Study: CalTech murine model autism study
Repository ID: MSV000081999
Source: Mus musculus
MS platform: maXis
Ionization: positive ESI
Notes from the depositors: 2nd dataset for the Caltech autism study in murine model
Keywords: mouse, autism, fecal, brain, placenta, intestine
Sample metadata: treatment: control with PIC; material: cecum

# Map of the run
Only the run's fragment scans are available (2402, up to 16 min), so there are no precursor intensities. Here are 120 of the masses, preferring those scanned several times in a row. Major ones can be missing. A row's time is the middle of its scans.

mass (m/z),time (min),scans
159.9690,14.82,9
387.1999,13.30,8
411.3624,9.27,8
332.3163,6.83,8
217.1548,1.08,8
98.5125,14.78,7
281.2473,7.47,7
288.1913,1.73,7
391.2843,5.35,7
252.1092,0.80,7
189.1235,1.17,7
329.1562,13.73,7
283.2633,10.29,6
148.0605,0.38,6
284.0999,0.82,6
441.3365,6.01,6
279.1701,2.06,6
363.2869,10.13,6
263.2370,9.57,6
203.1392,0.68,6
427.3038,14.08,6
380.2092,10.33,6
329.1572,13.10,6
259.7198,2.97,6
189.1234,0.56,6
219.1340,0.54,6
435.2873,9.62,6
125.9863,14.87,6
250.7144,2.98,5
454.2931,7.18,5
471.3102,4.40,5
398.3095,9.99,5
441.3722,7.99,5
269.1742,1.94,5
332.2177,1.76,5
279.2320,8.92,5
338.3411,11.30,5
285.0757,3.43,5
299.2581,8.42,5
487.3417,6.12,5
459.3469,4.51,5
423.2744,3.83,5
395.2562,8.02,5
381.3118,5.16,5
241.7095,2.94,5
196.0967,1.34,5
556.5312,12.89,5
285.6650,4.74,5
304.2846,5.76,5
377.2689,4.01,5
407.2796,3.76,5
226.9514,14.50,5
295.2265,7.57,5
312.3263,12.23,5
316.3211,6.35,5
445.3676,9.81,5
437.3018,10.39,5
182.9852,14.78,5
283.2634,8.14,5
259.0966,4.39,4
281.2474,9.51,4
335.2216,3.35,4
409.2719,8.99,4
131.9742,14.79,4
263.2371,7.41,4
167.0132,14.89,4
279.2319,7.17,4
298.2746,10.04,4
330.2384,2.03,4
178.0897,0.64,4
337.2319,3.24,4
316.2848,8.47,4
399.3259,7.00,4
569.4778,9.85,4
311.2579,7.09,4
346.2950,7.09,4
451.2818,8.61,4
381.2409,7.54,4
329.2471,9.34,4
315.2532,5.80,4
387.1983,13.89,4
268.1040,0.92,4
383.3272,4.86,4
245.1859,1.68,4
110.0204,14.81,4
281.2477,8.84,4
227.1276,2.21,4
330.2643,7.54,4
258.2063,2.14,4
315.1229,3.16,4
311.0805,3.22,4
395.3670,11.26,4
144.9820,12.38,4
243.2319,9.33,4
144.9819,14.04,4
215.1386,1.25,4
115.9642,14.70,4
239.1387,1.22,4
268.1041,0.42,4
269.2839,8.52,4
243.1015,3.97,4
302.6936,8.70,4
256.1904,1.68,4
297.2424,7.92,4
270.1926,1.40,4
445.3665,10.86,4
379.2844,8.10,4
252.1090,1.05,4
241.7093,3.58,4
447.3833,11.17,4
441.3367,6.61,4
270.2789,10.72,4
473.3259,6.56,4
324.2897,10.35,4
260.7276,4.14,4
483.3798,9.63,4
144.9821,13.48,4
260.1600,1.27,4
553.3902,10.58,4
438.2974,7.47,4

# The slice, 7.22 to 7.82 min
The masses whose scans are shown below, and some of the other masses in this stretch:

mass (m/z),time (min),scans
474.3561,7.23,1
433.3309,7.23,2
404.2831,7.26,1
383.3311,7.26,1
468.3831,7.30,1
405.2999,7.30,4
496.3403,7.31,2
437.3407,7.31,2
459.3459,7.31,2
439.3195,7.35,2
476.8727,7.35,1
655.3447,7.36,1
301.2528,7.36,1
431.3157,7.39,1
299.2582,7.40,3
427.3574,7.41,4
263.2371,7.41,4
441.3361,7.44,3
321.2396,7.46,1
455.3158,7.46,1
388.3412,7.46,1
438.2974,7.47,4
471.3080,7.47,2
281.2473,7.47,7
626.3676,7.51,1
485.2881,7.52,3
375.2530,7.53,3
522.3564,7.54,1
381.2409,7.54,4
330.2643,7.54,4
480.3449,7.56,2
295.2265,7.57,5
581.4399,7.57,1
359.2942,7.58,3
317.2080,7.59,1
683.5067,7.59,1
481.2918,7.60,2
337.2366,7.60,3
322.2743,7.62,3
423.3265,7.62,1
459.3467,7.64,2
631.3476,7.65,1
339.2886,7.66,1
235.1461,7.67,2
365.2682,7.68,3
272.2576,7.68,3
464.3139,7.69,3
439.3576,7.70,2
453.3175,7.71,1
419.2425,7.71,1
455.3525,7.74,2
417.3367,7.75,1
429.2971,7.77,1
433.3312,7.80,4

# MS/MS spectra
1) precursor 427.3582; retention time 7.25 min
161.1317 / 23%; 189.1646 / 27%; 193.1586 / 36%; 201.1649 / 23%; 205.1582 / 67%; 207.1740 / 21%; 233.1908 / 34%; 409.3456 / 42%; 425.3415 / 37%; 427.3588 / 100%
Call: Ion formula C29H47O2+; adduct and structure open. Likely class: Prenol lipids.
Peak formulas, by exact mass:
m/z 161.1317 C12H17+
m/z 189.1646 C14H21+
m/z 193.1586 C13H21O+
m/z 201.1649 C15H21+
m/z 205.1582 C14H21O+
m/z 207.1740 C14H23O+
m/z 233.1908 C16H25O+ loss of C13H22O
m/z 409.3456 C29H45O+ loss of H2O
m/z 427.3588 precursor

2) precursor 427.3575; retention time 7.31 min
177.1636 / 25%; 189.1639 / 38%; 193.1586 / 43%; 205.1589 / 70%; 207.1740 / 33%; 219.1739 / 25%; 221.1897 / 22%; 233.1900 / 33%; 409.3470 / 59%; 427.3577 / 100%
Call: Ion formula C29H47O2+; adduct and structure open. Likely class: Prenol lipids.
Peak formulas, by exact mass:
m/z 177.1636 C13H21+
m/z 189.1639 C14H21+
m/z 193.1586 C13H21O+
m/z 205.1589 C14H21O+
m/z 207.1740 C14H23O+
m/z 219.1739 C15H23O+
m/z 221.1897 C15H25O+
m/z 233.1900 C16H25O+ loss of C13H22O
m/z 409.3470 C29H45O+ loss of H2O
m/z 427.3577 precursor

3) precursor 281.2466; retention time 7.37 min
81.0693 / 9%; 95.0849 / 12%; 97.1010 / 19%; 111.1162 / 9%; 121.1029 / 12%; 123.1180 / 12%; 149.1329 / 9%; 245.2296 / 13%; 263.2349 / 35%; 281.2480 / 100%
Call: Ion formula C18H33O2+; adduct and structure open.
Peak formulas, by exact mass:
m/z 81.0693 C6H9+
m/z 95.0849 C7H11+ loss of C11H22O2
m/z 97.1010 C7H13+ loss of C11H20O2
m/z 111.1162 C8H15+ loss of C10H18O2
m/z 123.1180 C9H15+ loss of C9H18O2
m/z 149.1329 C11H17+ loss of C7H16O2
m/z 263.2349 C18H31O+ loss of H2O
m/z 281.2480 precursor

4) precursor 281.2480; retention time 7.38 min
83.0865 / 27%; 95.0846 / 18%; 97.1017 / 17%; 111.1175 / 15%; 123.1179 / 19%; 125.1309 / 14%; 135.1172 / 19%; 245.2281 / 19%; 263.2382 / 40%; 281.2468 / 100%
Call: Ion formula C18H33O2+; adduct and structure open. Likely class: Fatty Acyls.
Peak formulas, by exact mass:
m/z 83.0865 C6H11+ loss of C12H22O2
m/z 95.0846 C7H11+ loss of C11H22O2
m/z 97.1017 C7H13+ loss of C11H20O2
m/z 111.1175 C8H15+ loss of C10H18O2
m/z 123.1179 C9H15+ loss of C9H18O2
m/z 135.1172 C10H15+ loss of C8H18O2
m/z 245.2281 C18H29+ loss of 2 H2O
m/z 263.2382 C18H31O+ loss of H2O
m/z 281.2468 precursor

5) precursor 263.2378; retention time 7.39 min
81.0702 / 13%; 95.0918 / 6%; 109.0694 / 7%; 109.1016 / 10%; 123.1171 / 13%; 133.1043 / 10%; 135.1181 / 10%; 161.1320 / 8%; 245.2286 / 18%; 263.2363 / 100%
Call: Ion formula C18H31O+; adduct and structure open.

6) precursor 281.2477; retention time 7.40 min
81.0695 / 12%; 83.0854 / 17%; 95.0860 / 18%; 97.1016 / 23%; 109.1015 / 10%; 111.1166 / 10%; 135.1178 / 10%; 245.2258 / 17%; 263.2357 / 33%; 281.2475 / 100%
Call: Ion formula C18H33O2+; adduct and structure open. Likely class: Fatty Acyls.
Peak formulas, by exact mass:
m/z 81.0695 C6H9+
m/z 83.0854 C6H11+ loss of C12H22O2
m/z 95.0860 C7H11+ loss of C11H22O2
m/z 97.1016 C7H13+ loss of C11H20O2
m/z 109.1015 C8H13+ loss of C10H20O2
m/z 111.1166 C8H15+ loss of C10H18O2
m/z 135.1178 C10H15+ loss of C8H18O2
m/z 245.2258 C18H29+ loss of 2 H2O
m/z 263.2357 C18H31O+ loss of H2O
m/z 281.2475 precursor

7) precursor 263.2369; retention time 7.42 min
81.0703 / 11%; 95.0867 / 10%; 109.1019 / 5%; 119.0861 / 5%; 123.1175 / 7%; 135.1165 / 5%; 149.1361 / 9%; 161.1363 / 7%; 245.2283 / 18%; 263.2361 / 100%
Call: Ion formula C18H31O+; adduct and structure open. Likely class: Fatty Acyls.
Peak formulas, by exact mass:
m/z 81.0703 C6H9+ loss of C12H22O
m/z 95.0867 C7H11+ loss of C11H20O
m/z 109.1019 C8H13+ loss of C10H18O
m/z 119.0861 C9H11+ loss of C9H20O
m/z 123.1175 C9H15+ loss of C9H16O
m/z 135.1165 C10H15+ loss of C8H16O
m/z 245.2283 C18H29+ loss of H2O
m/z 263.2361 precursor

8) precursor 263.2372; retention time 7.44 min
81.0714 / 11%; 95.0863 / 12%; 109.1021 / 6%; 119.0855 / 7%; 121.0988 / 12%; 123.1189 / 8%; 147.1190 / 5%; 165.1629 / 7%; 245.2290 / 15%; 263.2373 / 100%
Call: Ion formula C18H31O+; adduct and structure open.

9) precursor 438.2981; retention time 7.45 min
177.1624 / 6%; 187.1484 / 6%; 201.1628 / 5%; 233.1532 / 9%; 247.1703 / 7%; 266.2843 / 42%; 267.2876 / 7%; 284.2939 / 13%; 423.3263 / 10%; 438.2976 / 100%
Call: Best ion formula, uncertain: C21H45NO6P+.
Peak formulas, by exact mass:
m/z 177.1624 C13H21+
m/z 187.1484 C14H19+
m/z 201.1628 C15H21+
m/z 233.1532 C15H21O2+
m/z 266.2843 C18H36N+ loss of C3H9O6P
m/z 284.2939 C18H38NO+ loss of C3H7O5P
m/z 438.2976 precursor

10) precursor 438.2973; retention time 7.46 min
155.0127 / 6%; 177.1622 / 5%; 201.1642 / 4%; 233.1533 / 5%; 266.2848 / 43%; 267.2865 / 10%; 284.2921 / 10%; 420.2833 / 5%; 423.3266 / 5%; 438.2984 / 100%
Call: Best ion formula, uncertain: C21H45NO6P+.
Peak formulas, by exact mass:
m/z 201.1642 C15H21+
m/z 233.1533 C15H21O2+
m/z 266.2848 C18H36N+ loss of C3H9O6P
m/z 438.2984 precursor

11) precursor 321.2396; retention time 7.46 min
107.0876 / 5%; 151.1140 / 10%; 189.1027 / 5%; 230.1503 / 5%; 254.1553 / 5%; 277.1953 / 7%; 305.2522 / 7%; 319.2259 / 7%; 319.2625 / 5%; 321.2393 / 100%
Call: Best ion formula, uncertain: C18H34NaO3+. A better scan would help confirm this.

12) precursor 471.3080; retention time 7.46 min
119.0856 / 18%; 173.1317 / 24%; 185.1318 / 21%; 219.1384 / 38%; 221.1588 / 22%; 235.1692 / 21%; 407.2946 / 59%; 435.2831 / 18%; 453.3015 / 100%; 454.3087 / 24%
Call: Best ion formula, uncertain: C29H43O5+. A better scan would help confirm this.
Peak formulas, by exact mass:
m/z 119.0856 C9H11+
m/z 173.1317 C13H17+
m/z 185.1318 C14H17+
m/z 219.1384 C14H19O2+
m/z 235.1692 C15H23O2+
m/z 407.2946 C28H39O2+ loss of CH2O2 + H2O
m/z 453.3015 C29H41O4+ loss of H2O

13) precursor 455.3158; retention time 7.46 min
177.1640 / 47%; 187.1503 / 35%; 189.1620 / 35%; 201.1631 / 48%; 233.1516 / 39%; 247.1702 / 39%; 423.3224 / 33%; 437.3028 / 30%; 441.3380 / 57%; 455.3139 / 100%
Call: Unknown.

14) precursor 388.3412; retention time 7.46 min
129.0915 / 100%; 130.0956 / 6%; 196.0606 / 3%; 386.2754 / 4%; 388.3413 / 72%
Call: Formula candidates: C22H46NO4+ 0.35.

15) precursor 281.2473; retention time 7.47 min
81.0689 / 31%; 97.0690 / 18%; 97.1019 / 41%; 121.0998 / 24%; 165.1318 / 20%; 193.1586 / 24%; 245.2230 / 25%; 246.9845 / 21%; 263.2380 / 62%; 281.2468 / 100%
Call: Ion formula C18H33O2+; adduct and structure open.

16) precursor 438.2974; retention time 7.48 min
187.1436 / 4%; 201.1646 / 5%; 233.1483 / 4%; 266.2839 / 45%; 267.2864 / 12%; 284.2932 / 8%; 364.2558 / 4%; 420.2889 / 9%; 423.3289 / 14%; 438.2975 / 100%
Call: Tentatively the lipid LPE O-16:1 (C21H44NO6P, [M+H]+).
Peak formulas, by exact mass:
m/z 201.1646 C15H21+
m/z 266.2839 C18H36N+ loss of C3H9O6P
m/z 284.2932 C18H38NO+ loss of C3H7O5P
m/z 420.2889 C21H43NO5P+ loss of H2O
m/z 438.2975 precursor

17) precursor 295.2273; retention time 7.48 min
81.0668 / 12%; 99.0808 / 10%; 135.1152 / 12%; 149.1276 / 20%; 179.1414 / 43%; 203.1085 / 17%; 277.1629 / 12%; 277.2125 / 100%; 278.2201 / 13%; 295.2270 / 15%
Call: C18H31O3+; most likely C18H30O3 as [M+H]+. No structure assigned.

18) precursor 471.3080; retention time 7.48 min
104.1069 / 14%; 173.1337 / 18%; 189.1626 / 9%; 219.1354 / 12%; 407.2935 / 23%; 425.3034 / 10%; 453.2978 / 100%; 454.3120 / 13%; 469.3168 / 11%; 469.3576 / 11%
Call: Best ion formula, uncertain: C29H43O5+. A better scan would help confirm this.
Peak formulas, by exact mass:
m/z 173.1337 C13H17+
m/z 189.1626 C14H21+
m/z 407.2935 C28H39O2+ loss of CH2O2 + H2O
m/z 425.3034 C28H41O3+ loss of CH2O2
m/z 453.2978 C29H41O4+ loss of H2O

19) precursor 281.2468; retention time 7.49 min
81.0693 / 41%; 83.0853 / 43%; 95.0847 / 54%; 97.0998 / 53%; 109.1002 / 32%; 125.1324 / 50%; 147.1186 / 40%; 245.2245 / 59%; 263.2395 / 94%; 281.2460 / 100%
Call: Ion formula C18H33O2+; adduct and structure open.

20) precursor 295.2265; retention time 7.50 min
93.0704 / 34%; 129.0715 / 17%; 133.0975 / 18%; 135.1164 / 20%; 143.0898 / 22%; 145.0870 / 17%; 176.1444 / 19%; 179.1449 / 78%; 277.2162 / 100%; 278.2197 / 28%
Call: C18H31O3+; most likely C18H30O3 as [M+H]+. No structure assigned. Much of the strong signal is not assigned to this ion.

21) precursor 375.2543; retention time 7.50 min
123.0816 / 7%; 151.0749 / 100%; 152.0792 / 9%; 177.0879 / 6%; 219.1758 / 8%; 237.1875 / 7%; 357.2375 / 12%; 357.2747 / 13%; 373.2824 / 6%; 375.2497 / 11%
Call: Best ion formula, uncertain: C23H35O4+.
Peak formulas, by exact mass:
m/z 123.0816 C8H11O+
m/z 151.0749 C9H11O2+
m/z 219.1758 C15H23O+ loss of C8H12O3
m/z 375.2497 precursor

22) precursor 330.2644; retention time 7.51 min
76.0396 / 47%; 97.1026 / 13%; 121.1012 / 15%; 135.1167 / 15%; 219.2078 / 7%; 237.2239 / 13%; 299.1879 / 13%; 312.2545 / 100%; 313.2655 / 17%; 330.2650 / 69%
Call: Tentatively 3-hydroxyhexadecanoyl glycine, CCCCCCCCCCCCCC(O)CC(=O)NCC(=O)O or a related isomer (C18H35NO4, [M+H]+). Likely class: Carboxylic acids and derivatives.
Peak formulas, by exact mass:
m/z 76.0396 C2H6NO2+
m/z 121.1012 C9H13+
m/z 135.1167 C10H15+
m/z 312.2545 C18H34NO3+ loss of H2O
m/z 330.2650 precursor
Candidates for C18H35NO4 [M+H]+, with the chance of each:
3-hydroxyhexadecanoyl glycine, CCCCCCCCCCCCCC(O)CC(=O)NCC(=O)O: 0.18
other: 0.82

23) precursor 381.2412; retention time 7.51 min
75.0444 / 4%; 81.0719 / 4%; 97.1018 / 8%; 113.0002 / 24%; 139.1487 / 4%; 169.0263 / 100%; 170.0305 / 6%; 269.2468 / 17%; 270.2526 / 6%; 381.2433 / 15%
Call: Small ions: 97.1018 C7H13+. Formula candidates: C18H38O6P+ 0.18.

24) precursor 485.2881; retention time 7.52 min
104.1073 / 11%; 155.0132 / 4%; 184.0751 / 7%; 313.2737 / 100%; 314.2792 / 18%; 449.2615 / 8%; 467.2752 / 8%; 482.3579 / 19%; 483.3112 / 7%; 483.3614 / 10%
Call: Probably LPG 16:0, C22H45O9P, as [M+H]+.
Peak formulas, by exact mass:
m/z 313.2737 C19H37O3+ loss of C3H9O6P
m/z 467.2752 C22H44O8P+ loss of H2O

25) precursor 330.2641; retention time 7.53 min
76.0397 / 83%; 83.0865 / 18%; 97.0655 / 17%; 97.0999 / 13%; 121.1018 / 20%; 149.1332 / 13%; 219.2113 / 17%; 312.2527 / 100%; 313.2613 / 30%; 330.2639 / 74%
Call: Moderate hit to 3-hydroxyhexadecanoyl glycine, CCCCCCCCCCCCCC(O)CC(=O)NCC(=O)O; C18H35NO4 as [M+H]+. The formula is firmer than the structure. Chain, branch and double-bond positions are not determined. Compound class: Carboxylic acids and derivatives.
Peak formulas, by exact mass:
m/z 76.0397 C2H6NO2+
m/z 83.0865 C6H11+
m/z 97.0655 C6H9O+
m/z 97.0999 C7H13+
m/z 121.1018 C9H13+
m/z 149.1332 C11H17+
m/z 219.2113 C16H27+
m/z 312.2527 C18H34NO3+ loss of H2O
m/z 330.2639 precursor

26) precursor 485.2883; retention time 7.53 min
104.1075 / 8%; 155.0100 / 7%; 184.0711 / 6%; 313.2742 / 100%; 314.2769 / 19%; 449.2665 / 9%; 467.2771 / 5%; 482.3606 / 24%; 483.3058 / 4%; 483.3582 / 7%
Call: Probably LPG 16:0, C22H45O9P, as [M+H]+.
Peak formulas, by exact mass:
m/z 155.0100 C3H8O5P+
m/z 313.2742 C19H37O3+ loss of C3H9O6P
m/z 449.2665 C22H42O7P+ loss of 2 H2O
m/z 467.2771 C22H44O8P+ loss of H2O

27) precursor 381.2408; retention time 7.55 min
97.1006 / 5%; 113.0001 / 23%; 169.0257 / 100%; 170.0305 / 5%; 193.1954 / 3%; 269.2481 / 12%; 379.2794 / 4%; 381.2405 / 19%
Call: Formula candidates: C18H38O6P+ 0.71; C23H34NaO3+ 0.08. Top candidate: [M+H]+ of C18H37O6P. Assuming C18H38O6P+: assigned product ions: 269.2481 C17H33O2+, 169.0257 C4H10O5P+, 113.0001 CH6O4P+, 97.1006 C7H13+.

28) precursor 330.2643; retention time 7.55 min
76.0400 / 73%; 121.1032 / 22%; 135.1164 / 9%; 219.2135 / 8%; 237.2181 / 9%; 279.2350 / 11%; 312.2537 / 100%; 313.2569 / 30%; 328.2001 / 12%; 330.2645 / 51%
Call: Tentatively 3-hydroxyhexadecanoyl glycine, CCCCCCCCCCCCCC(O)CC(=O)NCC(=O)O or a related isomer (C18H35NO4, [M+H]+). A better scan would help confirm this.
Peak formulas, by exact mass:
m/z 76.0400 C2H6NO2+
m/z 135.1164 C10H15+
m/z 312.2537 C18H34NO3+ loss of H2O
m/z 330.2645 precursor
Candidates for C18H35NO4 [M+H]+, with the chance of each:
3-hydroxyhexadecanoyl glycine, CCCCCCCCCCCCCC(O)CC(=O)NCC(=O)O: 0.19
other: 0.81

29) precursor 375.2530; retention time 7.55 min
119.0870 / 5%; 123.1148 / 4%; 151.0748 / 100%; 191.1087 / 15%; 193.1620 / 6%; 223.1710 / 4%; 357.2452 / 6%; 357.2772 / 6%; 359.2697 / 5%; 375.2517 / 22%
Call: C23H35O4+; most likely C23H34O4 as [M+H]+. No structure assigned.
Peak formulas, by exact mass:
m/z 151.0748 C9H11O2+
m/z 223.1710 C14H23O2+ loss of C9H12O2
m/z 357.2452 C23H33O3+ loss of H2O
m/z 375.2517 precursor

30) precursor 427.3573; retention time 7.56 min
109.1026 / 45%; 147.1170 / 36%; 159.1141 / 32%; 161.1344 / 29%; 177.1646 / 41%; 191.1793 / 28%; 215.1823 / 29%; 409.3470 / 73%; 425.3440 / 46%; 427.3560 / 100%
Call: C29H47O2+; most likely C29H46O2 as [M+H]+. No structure assigned.

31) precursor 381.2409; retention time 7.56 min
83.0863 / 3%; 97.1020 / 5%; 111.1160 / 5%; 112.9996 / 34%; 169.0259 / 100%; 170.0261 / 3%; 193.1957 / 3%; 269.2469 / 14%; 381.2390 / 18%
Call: Small ions: 111.1160 C8H15+. Formula candidates: C18H38O6P+ 0.14.

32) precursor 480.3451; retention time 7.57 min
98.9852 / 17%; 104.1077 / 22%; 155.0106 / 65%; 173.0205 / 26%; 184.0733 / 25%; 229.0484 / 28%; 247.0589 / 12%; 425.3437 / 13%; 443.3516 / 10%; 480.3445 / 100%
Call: Probably LPC O-16:1, C24H50NO6P, as [M+H]+.
Peak formulas, by exact mass:
m/z 98.9852 H4O4P+
m/z 104.1077 C5H14NO+
m/z 155.0106 C3H8O5P+
m/z 173.0205 C3H10O6P+
m/z 184.0733 C5H15NO4P+
m/z 480.3445 precursor

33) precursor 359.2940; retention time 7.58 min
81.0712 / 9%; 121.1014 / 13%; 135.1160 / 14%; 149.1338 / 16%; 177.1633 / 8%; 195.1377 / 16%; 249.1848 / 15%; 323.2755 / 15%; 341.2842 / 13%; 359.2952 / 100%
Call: Ion formula C24H39O2+; adduct and structure open. Likely class: Steroids and steroid derivatives.
Peak formulas, by exact mass:
m/z 81.0712 C6H9+
m/z 121.1014 C9H13+
m/z 135.1160 C10H15+
m/z 149.1338 C11H17+
m/z 177.1633 C13H21+ loss of C11H18O2
m/z 195.1377 C12H19O2+ loss of C12H20
m/z 249.1848 C16H25O2+ loss of C8H14
m/z 323.2755 C24H35+ loss of 2 H2O
m/z 341.2842 C24H37O+ loss of H2O
m/z 359.2952 precursor

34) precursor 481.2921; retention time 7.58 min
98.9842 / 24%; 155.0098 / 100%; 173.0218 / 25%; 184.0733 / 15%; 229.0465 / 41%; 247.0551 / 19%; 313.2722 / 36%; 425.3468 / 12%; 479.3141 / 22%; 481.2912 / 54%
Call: Unassigned.

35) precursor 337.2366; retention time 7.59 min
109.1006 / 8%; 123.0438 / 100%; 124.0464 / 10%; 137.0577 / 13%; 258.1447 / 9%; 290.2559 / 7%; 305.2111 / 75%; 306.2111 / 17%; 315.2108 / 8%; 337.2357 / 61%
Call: C20H33O4+; most likely C20H32O4 as [M+H]+. No structure assigned.
Peak formulas, by exact mass:
m/z 109.1006 C8H13+
m/z 123.0438 C7H7O2+
m/z 305.2111 C19H29O3+ loss of CH4O
m/z 337.2357 precursor

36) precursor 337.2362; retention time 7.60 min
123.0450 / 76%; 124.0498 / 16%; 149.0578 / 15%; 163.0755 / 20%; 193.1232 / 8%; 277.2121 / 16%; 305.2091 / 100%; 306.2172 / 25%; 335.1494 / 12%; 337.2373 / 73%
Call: C20H33O4+; most likely C20H32O4 as [M+H]+. No structure assigned.
Peak formulas, by exact mass:
m/z 123.0450 C7H7O2+
m/z 163.0755 C10H11O2+ loss of C10H22O2
m/z 193.1232 C12H17O2+ loss of C8H16O2
m/z 305.2091 C19H29O3+ loss of CH4O
m/z 337.2373 precursor

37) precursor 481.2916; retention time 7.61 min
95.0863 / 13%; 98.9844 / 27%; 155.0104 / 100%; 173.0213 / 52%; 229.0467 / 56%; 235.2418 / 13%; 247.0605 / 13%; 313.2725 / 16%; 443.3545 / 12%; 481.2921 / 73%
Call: Small ions: 95.0863 C7H11+.

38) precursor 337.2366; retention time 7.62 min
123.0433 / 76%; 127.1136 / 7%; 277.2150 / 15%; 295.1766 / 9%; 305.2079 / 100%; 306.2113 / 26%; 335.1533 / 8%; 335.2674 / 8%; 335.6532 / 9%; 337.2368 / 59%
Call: C20H33O4+; most likely C20H32O4 as [M+H]+. No structure assigned.

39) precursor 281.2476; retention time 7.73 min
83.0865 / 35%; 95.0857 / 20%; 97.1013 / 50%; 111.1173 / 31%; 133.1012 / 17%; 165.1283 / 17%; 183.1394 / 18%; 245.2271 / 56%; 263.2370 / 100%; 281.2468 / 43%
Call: C18H33O2+; most likely C18H32O2 as [M+H]+. No structure assigned. Likely class: Fatty Acyls.
Peak formulas, by exact mass:
m/z 83.0865 C6H11+ loss of C12H22O2
m/z 95.0857 C7H11+ loss of C11H22O2
m/z 97.1013 C7H13+ loss of C11H20O2
m/z 111.1173 C8H15+ loss of C10H18O2
m/z 133.1012 C10H13+
m/z 165.1283 C11H17O+ loss of C7H16O
m/z 183.1394 C11H19O2+ loss of C7H14
m/z 245.2271 C18H29+ loss of 2 H2O
m/z 263.2370 C18H31O+ loss of H2O
m/z 281.2468 precursor

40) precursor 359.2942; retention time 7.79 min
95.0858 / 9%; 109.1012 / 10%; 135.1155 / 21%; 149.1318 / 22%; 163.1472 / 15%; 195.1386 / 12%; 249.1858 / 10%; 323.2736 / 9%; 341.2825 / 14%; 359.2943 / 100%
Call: Ion formula C24H39O2+; adduct and structure open. Likely class: Steroids and steroid derivatives.
Peak formulas, by exact mass:
m/z 95.0858 C7H11+
m/z 109.1012 C8H13+
m/z 135.1155 C10H15+
m/z 149.1318 C11H17+
m/z 163.1472 C12H19+ loss of C12H20O2
m/z 195.1386 C12H19O2+ loss of C12H20
m/z 249.1858 C16H25O2+ loss of C8H14
m/z 323.2736 C24H35+ loss of 2 H2O
m/z 341.2825 C24H37O+ loss of H2O
m/z 359.2943 precursor

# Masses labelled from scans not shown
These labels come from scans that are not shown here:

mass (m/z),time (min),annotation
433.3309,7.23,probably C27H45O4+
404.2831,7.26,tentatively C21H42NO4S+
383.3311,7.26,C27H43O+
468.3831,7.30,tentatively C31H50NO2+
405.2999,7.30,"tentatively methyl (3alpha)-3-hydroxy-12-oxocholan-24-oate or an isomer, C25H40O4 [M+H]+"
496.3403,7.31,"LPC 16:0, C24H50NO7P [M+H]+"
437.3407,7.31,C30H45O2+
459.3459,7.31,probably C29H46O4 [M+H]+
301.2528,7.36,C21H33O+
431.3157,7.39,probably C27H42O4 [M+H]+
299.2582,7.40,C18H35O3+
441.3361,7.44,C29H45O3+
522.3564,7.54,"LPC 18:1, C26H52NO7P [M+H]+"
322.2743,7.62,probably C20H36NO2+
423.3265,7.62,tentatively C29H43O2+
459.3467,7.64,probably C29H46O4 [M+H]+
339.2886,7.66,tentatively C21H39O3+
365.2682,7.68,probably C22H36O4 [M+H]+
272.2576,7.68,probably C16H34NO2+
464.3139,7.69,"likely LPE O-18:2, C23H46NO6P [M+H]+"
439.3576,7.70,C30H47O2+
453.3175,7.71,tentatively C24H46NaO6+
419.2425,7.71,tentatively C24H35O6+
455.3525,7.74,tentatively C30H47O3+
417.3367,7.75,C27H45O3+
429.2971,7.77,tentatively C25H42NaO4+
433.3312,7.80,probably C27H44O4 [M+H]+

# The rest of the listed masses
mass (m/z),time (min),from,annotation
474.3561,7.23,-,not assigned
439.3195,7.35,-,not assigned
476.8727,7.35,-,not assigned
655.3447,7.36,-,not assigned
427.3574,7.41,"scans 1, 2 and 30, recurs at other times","probably C29H46O2 [M+H]+ (perhaps background, or a peak's tail)"
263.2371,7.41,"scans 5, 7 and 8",probably C18H31O+
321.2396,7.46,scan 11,tentatively C18H34NaO3+
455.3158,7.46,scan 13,not assigned
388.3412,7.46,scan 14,not assigned
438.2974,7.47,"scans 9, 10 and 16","tentatively LPE O-16:1, C21H44NO6P [M+H]+"
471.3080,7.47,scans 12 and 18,tentatively C29H43O5+
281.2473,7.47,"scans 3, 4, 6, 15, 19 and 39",probably C18H32O2 [M+H]+
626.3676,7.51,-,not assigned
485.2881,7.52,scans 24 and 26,"likely LPG 16:0, C22H45O9P [M+H]+"
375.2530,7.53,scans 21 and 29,probably C23H34O4 [M+H]+
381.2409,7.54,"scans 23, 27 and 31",not assigned
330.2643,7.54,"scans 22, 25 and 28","tentatively 3-hydroxyhexadecanoyl glycine or an isomer, C18H35NO4 [M+H]+"
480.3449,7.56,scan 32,"likely LPC O-16:1, C24H50NO6P [M+H]+"
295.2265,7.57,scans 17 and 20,probably C18H30O3 [M+H]+
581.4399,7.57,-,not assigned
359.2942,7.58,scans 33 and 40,C24H39O2+
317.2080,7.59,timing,probably [M+Na]+ of the molecule that gives 295.2265 (C18H30O3)
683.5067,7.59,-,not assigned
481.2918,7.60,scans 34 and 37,not assigned
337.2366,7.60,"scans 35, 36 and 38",probably C20H32O4 [M+H]+
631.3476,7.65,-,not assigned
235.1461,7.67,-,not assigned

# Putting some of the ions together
- At 7.57 min, 2 masses probably come from one molecule, C18H30O3: 295.2265 [M+H]+ and 317.2080 [M+Na]+.